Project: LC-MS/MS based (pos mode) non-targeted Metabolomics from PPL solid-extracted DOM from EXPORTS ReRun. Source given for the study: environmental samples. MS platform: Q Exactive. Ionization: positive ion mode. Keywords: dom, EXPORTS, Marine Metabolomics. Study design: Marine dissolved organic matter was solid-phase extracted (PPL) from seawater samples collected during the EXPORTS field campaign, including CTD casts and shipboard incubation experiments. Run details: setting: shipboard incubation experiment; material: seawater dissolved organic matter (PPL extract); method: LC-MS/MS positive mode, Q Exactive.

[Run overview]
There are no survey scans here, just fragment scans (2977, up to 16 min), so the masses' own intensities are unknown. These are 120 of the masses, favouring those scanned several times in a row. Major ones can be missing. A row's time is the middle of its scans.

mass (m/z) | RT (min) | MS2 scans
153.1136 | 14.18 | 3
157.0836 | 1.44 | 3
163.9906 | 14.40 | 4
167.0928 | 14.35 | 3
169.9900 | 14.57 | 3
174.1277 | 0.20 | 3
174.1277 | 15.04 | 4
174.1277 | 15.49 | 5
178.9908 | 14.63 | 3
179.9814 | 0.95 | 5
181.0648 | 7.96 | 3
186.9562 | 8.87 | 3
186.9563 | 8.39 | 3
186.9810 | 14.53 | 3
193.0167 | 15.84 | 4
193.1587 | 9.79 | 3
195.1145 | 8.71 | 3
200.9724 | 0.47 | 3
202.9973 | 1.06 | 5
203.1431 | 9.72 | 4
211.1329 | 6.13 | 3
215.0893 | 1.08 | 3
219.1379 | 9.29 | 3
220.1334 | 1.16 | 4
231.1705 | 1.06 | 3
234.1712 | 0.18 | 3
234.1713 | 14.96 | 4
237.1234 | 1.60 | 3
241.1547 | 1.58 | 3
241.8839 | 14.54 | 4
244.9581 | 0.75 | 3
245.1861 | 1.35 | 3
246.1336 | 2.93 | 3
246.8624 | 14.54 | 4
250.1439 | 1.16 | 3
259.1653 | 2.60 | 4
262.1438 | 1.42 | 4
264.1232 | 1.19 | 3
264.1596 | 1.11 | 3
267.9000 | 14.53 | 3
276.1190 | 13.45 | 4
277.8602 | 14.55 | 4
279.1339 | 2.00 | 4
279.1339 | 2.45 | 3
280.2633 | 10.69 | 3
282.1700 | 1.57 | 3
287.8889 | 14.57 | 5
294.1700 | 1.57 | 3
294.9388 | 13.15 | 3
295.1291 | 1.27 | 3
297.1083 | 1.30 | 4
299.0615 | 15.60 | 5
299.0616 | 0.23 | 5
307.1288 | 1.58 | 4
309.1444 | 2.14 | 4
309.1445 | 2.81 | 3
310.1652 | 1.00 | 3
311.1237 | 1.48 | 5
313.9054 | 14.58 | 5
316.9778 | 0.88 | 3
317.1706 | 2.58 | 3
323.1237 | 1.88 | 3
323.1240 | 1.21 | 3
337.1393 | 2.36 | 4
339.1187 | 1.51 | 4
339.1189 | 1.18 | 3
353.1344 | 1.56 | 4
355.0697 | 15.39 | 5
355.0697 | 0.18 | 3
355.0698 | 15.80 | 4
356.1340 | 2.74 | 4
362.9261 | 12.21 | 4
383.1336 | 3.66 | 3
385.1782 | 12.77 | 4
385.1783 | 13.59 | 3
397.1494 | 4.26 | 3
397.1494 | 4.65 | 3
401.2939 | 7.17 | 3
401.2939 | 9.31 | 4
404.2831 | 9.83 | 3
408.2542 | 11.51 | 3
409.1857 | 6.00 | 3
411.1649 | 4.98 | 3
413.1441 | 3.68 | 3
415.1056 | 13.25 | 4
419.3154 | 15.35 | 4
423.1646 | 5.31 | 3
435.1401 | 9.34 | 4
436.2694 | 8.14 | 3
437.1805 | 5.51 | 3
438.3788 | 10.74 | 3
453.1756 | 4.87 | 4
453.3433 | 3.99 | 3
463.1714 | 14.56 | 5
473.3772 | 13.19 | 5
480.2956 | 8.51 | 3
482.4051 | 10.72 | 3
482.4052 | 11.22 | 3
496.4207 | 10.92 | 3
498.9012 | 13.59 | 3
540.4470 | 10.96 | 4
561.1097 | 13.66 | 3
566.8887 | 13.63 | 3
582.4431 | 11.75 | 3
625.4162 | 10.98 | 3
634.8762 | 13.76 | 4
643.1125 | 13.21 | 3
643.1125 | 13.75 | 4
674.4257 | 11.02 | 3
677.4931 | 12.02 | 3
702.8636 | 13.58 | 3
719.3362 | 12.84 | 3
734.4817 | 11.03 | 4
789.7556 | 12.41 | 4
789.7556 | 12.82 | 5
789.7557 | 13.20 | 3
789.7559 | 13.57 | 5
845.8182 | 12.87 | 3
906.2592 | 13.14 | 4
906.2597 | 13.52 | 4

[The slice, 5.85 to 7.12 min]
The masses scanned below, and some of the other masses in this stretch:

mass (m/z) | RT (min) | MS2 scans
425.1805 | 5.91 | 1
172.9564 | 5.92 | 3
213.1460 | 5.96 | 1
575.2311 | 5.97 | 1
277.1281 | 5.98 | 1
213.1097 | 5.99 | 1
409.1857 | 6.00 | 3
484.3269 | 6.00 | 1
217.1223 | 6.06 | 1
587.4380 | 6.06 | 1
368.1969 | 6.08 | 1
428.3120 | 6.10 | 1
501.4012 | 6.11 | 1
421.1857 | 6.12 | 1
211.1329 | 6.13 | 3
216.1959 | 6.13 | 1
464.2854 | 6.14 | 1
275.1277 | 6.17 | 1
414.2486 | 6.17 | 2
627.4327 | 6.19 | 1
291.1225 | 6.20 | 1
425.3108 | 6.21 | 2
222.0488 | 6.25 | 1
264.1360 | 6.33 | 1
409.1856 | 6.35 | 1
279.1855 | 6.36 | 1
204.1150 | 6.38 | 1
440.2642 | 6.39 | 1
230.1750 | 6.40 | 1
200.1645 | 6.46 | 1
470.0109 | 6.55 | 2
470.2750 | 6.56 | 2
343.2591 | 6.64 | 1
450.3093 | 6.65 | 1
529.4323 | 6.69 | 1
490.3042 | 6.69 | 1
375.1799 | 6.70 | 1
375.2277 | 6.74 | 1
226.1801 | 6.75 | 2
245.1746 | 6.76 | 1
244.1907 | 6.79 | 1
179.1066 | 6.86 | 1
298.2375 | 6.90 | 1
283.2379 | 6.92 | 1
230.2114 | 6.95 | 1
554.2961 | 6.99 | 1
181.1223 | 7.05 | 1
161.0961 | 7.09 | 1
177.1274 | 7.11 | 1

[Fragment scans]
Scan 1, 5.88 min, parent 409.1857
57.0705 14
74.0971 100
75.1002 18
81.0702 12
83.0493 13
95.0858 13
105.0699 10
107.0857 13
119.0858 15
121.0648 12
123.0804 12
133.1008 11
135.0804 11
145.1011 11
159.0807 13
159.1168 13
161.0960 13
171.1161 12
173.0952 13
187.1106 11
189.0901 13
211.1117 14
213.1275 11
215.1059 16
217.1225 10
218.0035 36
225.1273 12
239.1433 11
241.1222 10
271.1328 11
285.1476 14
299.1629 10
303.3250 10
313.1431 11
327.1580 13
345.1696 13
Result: Tentative composition C21H29O8+.
Peaks:
  m/z 345.1696 C20H25O5+ loss of CH2O2 + H2O
  m/z 313.1431 C19H21O4+
  m/z 271.1328 C17H19O3+ loss of C4H10O5
  m/z 241.1222 C16H17O2+ loss of C5H12O6
  m/z 239.1433 C17H19O+ loss of C4H10O7
  m/z 225.1273 C16H17O+ loss of C5H12O7
  m/z 217.1225 C14H17O2+ loss of C7H12O6
  m/z 213.1275 C15H17O+ loss of C6H12O7
  m/z 211.1117 C15H15O+ loss of C6H14O7
  m/z 161.0960 C11H13O+
  m/z 159.1168 C12H15+
  m/z 159.0807 C11H11O+
  m/z 145.1011 C11H13+
  m/z 135.0804 C9H11O+
  m/z 133.1008 C10H13+
  m/z 123.0804 C8H11O+
  m/z 121.0648 C8H9O+
  m/z 119.0858 C9H11+
  m/z 107.0857 C8H11+
  m/z 105.0699 C8H9+
  m/z 95.0858 C7H11+
  m/z 83.0493 C5H7O+
  m/z 81.0702 C6H9+
  m/z 57.0705 C4H9+

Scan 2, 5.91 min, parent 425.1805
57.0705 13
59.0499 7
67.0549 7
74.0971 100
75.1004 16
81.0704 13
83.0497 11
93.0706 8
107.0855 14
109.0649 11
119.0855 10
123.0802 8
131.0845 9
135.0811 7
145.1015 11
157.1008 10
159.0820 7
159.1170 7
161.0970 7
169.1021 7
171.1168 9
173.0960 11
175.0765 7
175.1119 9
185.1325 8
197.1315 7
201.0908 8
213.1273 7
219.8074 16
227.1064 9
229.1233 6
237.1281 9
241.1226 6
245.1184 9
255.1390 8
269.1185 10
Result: Tentative composition C21H29O9+. Much of the strong signal is not assigned to this ion.

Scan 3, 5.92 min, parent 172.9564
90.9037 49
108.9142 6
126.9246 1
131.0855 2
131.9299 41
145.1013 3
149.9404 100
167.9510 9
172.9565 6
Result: Likely inorganic or metal-containing ion.

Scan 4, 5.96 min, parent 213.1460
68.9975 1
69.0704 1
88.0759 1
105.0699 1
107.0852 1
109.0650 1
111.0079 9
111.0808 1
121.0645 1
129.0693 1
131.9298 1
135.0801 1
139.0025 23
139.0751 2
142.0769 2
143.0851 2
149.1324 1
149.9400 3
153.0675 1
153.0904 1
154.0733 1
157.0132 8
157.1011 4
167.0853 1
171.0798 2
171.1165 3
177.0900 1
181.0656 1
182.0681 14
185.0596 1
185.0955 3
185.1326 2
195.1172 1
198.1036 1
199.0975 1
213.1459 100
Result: Composition C10H22NaO3+; not identified further. This ion alone may not settle the call.

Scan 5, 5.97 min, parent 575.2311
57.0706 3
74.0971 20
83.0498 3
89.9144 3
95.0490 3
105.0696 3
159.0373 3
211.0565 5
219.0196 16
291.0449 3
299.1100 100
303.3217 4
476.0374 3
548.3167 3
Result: Tentative composition C24H40NaO14+.
Peaks:
  m/z 299.1100 C12H20NaO7+

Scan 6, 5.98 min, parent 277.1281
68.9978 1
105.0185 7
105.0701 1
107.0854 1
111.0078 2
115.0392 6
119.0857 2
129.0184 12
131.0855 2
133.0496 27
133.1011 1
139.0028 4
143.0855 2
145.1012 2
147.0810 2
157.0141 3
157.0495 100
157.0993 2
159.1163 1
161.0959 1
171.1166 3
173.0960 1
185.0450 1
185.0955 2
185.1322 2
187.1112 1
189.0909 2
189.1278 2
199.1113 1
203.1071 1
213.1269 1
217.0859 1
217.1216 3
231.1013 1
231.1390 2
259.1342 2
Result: Tentatively Triethyl citrate, CCOC(=O)CC(O)(CC(=O)OCC)C(=O)OCC (C12H20O7, [M+H]+).
Structure candidates for C12H20O7 [M+H]+, most likely first:
  Triethyl citrate, CCOC(=O)CC(O)(CC(=O)OCC)C(=O)OCC (0.63)
  none of these (0.37)
Peaks:
  m/z 157.0495 C7H9O4+ loss of C5H12O3
  m/z 133.0496 C5H9O4+ loss of C7H12O3
  m/z 129.0184 C5H5O4+ loss of C7H16O3
  m/z 115.0392 C5H7O3+ loss of C7H14O4
  m/z 105.0185 C3H5O4+ loss of C9H16O3

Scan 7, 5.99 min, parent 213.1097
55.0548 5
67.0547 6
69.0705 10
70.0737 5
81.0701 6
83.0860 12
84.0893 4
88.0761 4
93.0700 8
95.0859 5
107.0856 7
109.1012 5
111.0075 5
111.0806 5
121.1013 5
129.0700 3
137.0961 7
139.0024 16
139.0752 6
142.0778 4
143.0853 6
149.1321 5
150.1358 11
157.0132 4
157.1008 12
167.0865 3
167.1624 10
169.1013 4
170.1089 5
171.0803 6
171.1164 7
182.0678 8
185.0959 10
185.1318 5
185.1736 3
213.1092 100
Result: Composition C9H18NaO4+; not identified further. This ion alone may not settle the call.

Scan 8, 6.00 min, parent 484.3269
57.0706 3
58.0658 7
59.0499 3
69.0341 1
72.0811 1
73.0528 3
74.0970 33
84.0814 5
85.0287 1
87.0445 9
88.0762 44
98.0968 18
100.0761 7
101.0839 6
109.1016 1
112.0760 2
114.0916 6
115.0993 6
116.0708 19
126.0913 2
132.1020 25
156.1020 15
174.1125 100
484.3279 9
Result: Tentative composition C26H46NO7+. Class: Organooxygen compounds.
Peaks:
  m/z 484.3279 C26H46NO7+ (precursor)
  m/z 174.1125 C8H16NO3+
  m/z 156.1020 C8H14NO2+
  m/z 132.1020 C6H14NO2+
  m/z 116.0708 C5H10NO2+
  m/z 114.0916 C6H12NO+
  m/z 100.0761 C5H10NO+
  m/z 98.0968 C6H12N+
  m/z 88.0762 C4H10NO+
  m/z 87.0445 C4H7O2+
  m/z 84.0814 C5H10N+
  m/z 74.0970 C4H12N+
  m/z 58.0658 C3H8N+

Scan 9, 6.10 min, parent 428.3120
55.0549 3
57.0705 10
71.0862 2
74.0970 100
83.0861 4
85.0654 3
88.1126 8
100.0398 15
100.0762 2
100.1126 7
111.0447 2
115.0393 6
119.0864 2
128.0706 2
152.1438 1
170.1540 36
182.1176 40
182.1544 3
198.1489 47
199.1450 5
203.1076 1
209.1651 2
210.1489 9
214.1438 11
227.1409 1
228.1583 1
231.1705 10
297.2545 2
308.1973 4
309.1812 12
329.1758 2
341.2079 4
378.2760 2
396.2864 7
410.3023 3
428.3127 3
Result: Level 4: C22H41N3O5 | [M+H]+.
Peaks:
  m/z 428.3127 C22H42N3O5+ (precursor)
  m/z 396.2864 C21H38N3O4+ loss of CH4O
  m/z 341.2079 C17H29N2O5+ loss of C5H13N
  m/z 231.1705 C11H23N2O3+ loss of C11H19NO2
  m/z 214.1438 C11H20NO3+
  m/z 210.1489 C12H20NO2+
  m/z 199.1450 C10H19N2O2+
  m/z 198.1489 C11H20NO2+
  m/z 182.1176 C10H16NO2+
  m/z 170.1540 C10H20NO+
  m/z 115.0393 C5H7O3+
  m/z 100.1126 C6H14N+
  m/z 100.0398 C4H6NO2+
  m/z 88.1126 C5H14N+
  m/z 74.0970 C4H12N+
  m/z 57.0705 C4H9+

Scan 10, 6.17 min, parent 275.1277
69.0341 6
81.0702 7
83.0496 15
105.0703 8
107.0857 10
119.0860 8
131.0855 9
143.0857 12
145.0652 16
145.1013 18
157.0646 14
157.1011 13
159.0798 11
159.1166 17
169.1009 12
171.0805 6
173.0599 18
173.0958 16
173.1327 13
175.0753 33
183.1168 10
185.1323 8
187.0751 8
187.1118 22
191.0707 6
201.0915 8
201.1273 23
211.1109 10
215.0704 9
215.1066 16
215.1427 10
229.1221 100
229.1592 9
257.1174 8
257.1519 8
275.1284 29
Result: Composition C16H19O4+; not identified further.
Peaks:
  m/z 275.1284 C16H19O4+ (precursor)
  m/z 257.1174 C16H17O3+ loss of H2O
  m/z 229.1221 C15H17O2+ loss of CH2O2
  m/z 215.1066 C14H15O2+ loss of C2H4O2
  m/z 215.0704 C13H11O3+ loss of C3H8O
  m/z 201.1273 C14H17O+ loss of C2H2O3
  m/z 201.0915 C13H13O2+ loss of C3H6O2
  m/z 191.0707 C11H11O3+ loss of C5H8O
  m/z 187.1118 C13H15O+ loss of C3H4O3
  m/z 187.0751 C12H11O2+ loss of C4H8O2
  m/z 185.1323 C14H17+ loss of C2H2O4
  m/z 183.1168 C14H15+ loss of C2H4O4
  m/z 175.0753 C11H11O2+ loss of C5H8O2
  m/z 173.1327 C13H17+ loss of C3H2O4
  m/z 173.0958 C12H13O+ loss of C4H6O3
  m/z 173.0599 C11H9O2+ loss of C5H10O2
  m/z 171.0805 C12H11O+ loss of C4H8O3
  m/z 169.1009 C13H13+ loss of C3H6O4
  m/z 159.1166 C12H15+ loss of C4H4O4
  m/z 159.0798 C11H11O+ loss of C5H8O3
  m/z 157.1011 C12H13+ loss of C4H6O4
  m/z 157.0646 C11H9O+ loss of C5H10O3
  m/z 145.1013 C11H13+ loss of C5H6O4
  m/z 145.0652 C10H9O+ loss of C6H10O3
  m/z 143.0857 C11H11+ loss of C5H8O4
  m/z 131.0855 C10H11+ loss of C6H8O4
  m/z 119.0860 C9H11+ loss of C7H8O4
  m/z 107.0857 C8H11+ loss of C8H8O4
  m/z 105.0703 C8H9+ loss of C8H10O4
  m/z 83.0496 C5H7O+ loss of C11H12O3
  m/z 81.0702 C6H9+ loss of C10H10O4
  m/z 69.0341 C4H5O+

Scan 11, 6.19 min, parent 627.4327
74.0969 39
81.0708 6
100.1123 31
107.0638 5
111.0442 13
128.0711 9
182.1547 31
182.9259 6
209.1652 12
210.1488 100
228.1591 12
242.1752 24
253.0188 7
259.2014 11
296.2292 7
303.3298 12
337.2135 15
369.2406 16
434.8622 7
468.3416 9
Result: Ion C32H59N4O8+, likely [M+H]+ of C32H58N4O8; structure open. Class: Fatty Acyls.
Peaks:
  m/z 337.2135 C18H29N2O4+
  m/z 259.2014 C13H27N2O3+
  m/z 242.1752 C13H24NO3+
  m/z 228.1591 C12H22NO3+
  m/z 210.1488 C12H20NO2+
  m/z 209.1652 C12H21N2O+
  m/z 182.1547 C11H20NO+
  m/z 128.0711 C6H10NO2+
  m/z 111.0442 C6H7O2+
  m/z 100.1123 C6H14N+
  m/z 81.0708 C6H9+
  m/z 74.0969 C4H12N+

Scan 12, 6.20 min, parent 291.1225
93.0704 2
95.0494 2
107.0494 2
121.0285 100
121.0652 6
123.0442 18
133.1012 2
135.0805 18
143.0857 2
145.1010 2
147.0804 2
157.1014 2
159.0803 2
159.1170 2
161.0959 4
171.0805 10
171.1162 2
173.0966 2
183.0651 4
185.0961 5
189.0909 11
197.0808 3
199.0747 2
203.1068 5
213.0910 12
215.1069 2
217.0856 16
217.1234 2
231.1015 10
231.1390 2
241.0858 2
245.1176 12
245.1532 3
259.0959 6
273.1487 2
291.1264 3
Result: Ion C16H19O5+, likely [M+H]+ of C16H18O5; structure open.
Peaks:
  m/z 291.1264 C16H19O5+ (precursor)
  m/z 245.1176 C15H17O3+ loss of CH2O2
  m/z 231.1015 C14H15O3+ loss of C2H4O2
  m/z 217.0856 C13H13O3+ loss of C3H6O2
  m/z 213.0910 C14H13O2+ loss of C2H6O3
  m/z 203.1068 C13H15O2+ loss of C3H4O3
  m/z 189.0909 C12H13O2+ loss of C4H6O3
  m/z 185.0961 C13H13O+ loss of C3H6O4
  m/z 183.0651 C9H11O4+ loss of C7H8O
  m/z 171.0805 C12H11O+ loss of C4H8O4
  m/z 161.0959 C11H13O+ loss of C5H6O4
  m/z 135.0805 C9H11O+ loss of C7H8O4
  m/z 123.0442 C7H7O2+ loss of C9H12O3
  m/z 121.0652 C8H9O+ loss of C8H10O4
  m/z 121.0285 C7H5O2+ loss of C9H14O3

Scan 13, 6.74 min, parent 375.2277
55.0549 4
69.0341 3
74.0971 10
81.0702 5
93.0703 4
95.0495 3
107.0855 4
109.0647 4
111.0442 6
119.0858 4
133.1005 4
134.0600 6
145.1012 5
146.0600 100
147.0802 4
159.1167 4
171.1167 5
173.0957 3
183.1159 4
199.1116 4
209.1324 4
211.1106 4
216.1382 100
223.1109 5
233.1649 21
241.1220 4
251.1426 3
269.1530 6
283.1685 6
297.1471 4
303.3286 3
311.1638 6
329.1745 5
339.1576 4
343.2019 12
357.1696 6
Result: Ion C21H31N2O4+, likely [M+H]+ of C21H30N2O4; structure open.
Peaks:
  m/z 343.2019 C20H27N2O3+ loss of CH4O
  m/z 329.1745 C20H25O4+ loss of CH6N2
  m/z 311.1638 C20H23O3+
  m/z 233.1649 C14H21N2O+ loss of C7H10O3
  m/z 216.1382 C14H18NO+ loss of C7H13NO3
  m/z 199.1116 C14H15O+ loss of C7H16N2O3
  m/z 171.1167 C13H15+
  m/z 159.1167 C12H15+
  m/z 146.0600 C9H8NO+
  m/z 145.1012 C11H13+
  m/z 134.0600 C8H8NO+
  m/z 133.1005 C10H13+
  m/z 119.0858 C9H11+
  m/z 111.0442 C6H7O2+
  m/z 109.0647 C7H9O+
  m/z 81.0702 C6H9+
  m/z 74.0971 C4H12N+
  m/z 55.0549 C4H7+

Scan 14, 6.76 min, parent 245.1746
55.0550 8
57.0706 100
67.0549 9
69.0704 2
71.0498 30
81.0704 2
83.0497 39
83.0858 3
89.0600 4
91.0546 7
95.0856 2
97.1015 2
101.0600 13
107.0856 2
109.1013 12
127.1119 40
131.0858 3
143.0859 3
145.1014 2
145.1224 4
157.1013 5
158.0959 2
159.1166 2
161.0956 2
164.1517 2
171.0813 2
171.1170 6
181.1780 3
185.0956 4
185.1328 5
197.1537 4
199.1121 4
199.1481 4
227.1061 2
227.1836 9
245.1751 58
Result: Composition C13H25O4+; not identified further. Class: Fatty Acyls.
Peaks:
  m/z 245.1751 C13H25O4+ (precursor)
  m/z 157.1013 C12H13+
  m/z 127.1119 C8H15O+ loss of C5H10O3
  m/z 109.1013 C8H13+ loss of C5H12O4
  m/z 101.0600 C5H9O2+ loss of C8H16O2
  m/z 91.0546 C7H7+
  m/z 83.0497 C5H7O+ loss of C8H18O3
  m/z 71.0498 C4H7O+ loss of C9H18O3
  m/z 67.0549 C5H7+ loss of C8H18O4
  m/z 57.0706 C4H9+ loss of C9H16O4
  m/z 55.0550 C4H7+ loss of C9H18O4

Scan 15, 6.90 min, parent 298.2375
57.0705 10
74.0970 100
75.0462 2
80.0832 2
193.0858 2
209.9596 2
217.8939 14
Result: Tentative composition C17H32NO3+.
Peaks:
  m/z 74.0970 C4H12N+
  m/z 57.0705 C4H9+

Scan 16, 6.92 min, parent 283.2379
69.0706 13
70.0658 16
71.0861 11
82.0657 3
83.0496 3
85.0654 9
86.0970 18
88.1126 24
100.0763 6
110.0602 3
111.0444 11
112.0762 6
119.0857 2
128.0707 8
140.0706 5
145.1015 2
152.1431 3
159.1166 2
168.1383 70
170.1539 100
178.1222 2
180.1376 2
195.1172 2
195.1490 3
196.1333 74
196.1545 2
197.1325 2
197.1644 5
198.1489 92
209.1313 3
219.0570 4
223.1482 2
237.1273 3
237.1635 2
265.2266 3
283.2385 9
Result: Composition C16H31N2O2+; not identified further.
Peaks:
  m/z 283.2385 C16H31N2O2+ (precursor)
  m/z 198.1489 C11H20NO2+ loss of C5H11N
  m/z 197.1644 C11H21N2O+ loss of C5H10O
  m/z 196.1333 C11H18NO2+ loss of C5H13N
  m/z 170.1539 C10H20NO+ loss of C6H11NO
  m/z 168.1383 C10H18NO+ loss of C6H13NO
  m/z 140.0706 C7H10NO2+ loss of C9H21N
  m/z 128.0707 C6H10NO2+ loss of C10H21N
  m/z 112.0762 C6H10NO+ loss of C10H21NO
  m/z 111.0444 C6H7O2+ loss of C10H24N2
  m/z 100.0763 C5H10NO+ loss of C11H21NO
  m/z 88.1126 C5H14N+ loss of C11H17NO2
  m/z 86.0970 C5H12N+ loss of C11H19NO2
  m/z 85.0654 C5H9O+ loss of C11H22N2O
  m/z 71.0861 C5H11+
  m/z 70.0658 C4H8N+
  m/z 69.0706 C5H9+

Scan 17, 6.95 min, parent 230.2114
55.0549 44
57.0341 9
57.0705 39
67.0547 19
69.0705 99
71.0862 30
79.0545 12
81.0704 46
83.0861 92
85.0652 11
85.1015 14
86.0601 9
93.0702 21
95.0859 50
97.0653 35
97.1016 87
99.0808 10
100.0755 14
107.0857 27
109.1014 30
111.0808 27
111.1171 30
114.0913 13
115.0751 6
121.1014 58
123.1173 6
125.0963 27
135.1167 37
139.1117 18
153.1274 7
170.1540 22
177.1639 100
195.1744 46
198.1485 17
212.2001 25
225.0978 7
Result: Ion C13H28NO2+, likely [M+H]+ of C13H27NO2; structure open. Class: Fatty Acyls.
Structure candidates for C13H27NO2 [M+H]+, most likely first:
  NC(=O)CCCCCCCCCCCCO (in silico) (0.07)
  13-amino-tridecanoic acid, NCCCCCCCCCCCCC(=O)O (0.05)
  12-aminotridecanoic acid, CC(N)CCCCCCCCCCC(=O)O (0.05)
  none of these (0.83)
Peaks:
  m/z 195.1744 C13H23O+ loss of H2O + NH3
  m/z 177.1639 C13H21+ loss of 2 H2O + NH3
  m/z 170.1540 C10H20NO+ loss of C3H8O
  m/z 153.1274 C10H17O+
  m/z 135.1167 C10H15+
  m/z 125.0963 C8H13O+
  m/z 123.1173 C9H15+
  m/z 121.1014 C9H13+
  m/z 115.0751 C6H11O2+ loss of C7H17N
  m/z 114.0913 C6H12NO+ loss of C7H16O
  m/z 111.1171 C8H15+ loss of C5H13NO2
  m/z 111.0808 C7H11O+
  m/z 109.1014 C8H13+
  m/z 107.0857 C8H11+
  m/z 100.0755 C5H10NO+ loss of C8H18O
  m/z 99.0808 C6H11O+ loss of C7H17NO
  m/z 97.1016 C7H13+ loss of C6H15NO2
  m/z 97.0653 C6H9O+
  m/z 95.0859 C7H11+
  m/z 93.0702 C7H9+
  m/z 86.0601 C4H8NO+ loss of C9H20O
  m/z 85.1015 C6H13+ loss of C7H15NO2
  m/z 85.0652 C5H9O+ loss of C8H19NO
  m/z 83.0861 C6H11+ loss of C7H17NO2
  m/z 81.0704 C6H9+
  m/z 79.0545 C6H7+
  m/z 71.0862 C5H11+ loss of C8H17NO2
  m/z 69.0705 C5H9+ loss of C8H19NO2
  m/z 67.0547 C5H7+
  m/z 57.0705 C4H9+ loss of C9H19NO2
  m/z 57.0341 C3H5O+ loss of C10H23NO
  m/z 55.0549 C4H7+ loss of C9H21NO2

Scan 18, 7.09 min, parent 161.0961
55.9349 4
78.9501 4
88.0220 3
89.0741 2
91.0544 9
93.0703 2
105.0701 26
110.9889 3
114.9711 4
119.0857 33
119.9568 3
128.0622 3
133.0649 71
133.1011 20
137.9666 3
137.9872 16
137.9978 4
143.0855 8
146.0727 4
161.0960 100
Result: Composition C11H13O+; not identified further.
Peaks:
  m/z 161.0960 C11H13O+ (precursor)
  m/z 143.0855 C11H11+ loss of H2O
  m/z 133.1011 C10H13+ loss of CO
  m/z 133.0649 C9H9O+ loss of C2H4
  m/z 119.0857 C9H11+ loss of C2H2O
  m/z 105.0701 C8H9+ loss of C3H4O
  m/z 91.0544 C7H7+ loss of C4H6O

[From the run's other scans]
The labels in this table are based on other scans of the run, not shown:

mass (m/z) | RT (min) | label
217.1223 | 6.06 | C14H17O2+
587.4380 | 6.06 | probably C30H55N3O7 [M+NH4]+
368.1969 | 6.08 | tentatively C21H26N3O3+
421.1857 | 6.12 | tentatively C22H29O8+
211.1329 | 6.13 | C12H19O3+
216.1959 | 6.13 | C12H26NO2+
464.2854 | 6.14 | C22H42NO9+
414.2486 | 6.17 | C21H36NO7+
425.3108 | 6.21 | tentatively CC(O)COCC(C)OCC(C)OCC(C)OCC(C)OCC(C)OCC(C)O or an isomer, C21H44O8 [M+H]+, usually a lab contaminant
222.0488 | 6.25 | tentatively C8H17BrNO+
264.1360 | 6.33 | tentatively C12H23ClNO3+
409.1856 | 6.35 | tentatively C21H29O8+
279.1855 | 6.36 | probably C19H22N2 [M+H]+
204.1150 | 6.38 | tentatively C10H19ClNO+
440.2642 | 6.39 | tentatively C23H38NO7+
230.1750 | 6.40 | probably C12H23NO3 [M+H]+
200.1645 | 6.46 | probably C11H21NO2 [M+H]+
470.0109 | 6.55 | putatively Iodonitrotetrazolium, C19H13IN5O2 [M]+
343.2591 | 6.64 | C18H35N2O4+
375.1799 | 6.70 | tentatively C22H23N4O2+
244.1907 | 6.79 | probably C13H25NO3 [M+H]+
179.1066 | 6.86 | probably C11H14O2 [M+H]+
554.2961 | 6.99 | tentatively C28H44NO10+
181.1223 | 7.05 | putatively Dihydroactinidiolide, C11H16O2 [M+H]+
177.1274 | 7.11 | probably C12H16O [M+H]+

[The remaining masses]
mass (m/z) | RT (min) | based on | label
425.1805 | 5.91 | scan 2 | tentatively C21H29O9+ (the spectrum may be mixed)
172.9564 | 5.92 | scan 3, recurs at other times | probably an inorganic or metal-containing ion (perhaps background, or a peak's tail)
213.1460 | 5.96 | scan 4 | probably C10H22NaO3+
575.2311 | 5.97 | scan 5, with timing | probably [2M+Na]+ of the molecule that gives 277.1281 (tentatively Triethyl citrate), usually a lab contaminant
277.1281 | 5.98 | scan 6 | tentatively Triethyl citrate, C12H20O7 [M+H]+, usually a lab contaminant
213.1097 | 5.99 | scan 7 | probably C9H18NaO4+
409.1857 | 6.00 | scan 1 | tentatively C21H29O8+
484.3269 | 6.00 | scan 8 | tentatively C26H46NO7+
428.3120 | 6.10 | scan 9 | probably C22H41N3O5 [M+H]+
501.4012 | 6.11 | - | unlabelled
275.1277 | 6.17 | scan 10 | C16H19O4+
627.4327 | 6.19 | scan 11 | probably C32H58N4O8 [M+H]+
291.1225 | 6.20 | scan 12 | probably C16H18O5 [M+H]+
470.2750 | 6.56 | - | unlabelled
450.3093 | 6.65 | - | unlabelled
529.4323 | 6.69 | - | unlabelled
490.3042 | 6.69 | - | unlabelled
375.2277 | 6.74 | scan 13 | probably C21H30N2O4 [M+H]+
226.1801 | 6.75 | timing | probably [M+H-H2O]+ of the molecule that gives 244.1907 (C13H25NO3)
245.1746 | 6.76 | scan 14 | C13H25O4+
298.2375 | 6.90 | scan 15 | tentatively C17H32NO3+
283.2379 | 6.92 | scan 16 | C16H31N2O2+
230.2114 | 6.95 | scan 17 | probably C13H27NO2 [M+H]+
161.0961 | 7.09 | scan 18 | C11H13O+

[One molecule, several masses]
- At 5.98 min, 2 masses probably come from one molecule, tentatively Triethyl citrate (C12H20O7), usually a lab contaminant: 277.1281 [M+H]+ and 575.2311 [2M+Na]+.
- At 6.79 min, 2 masses probably come from one molecule, C13H25NO3: 244.1907 [M+H]+ and 226.1801 [M+H-H2O]+.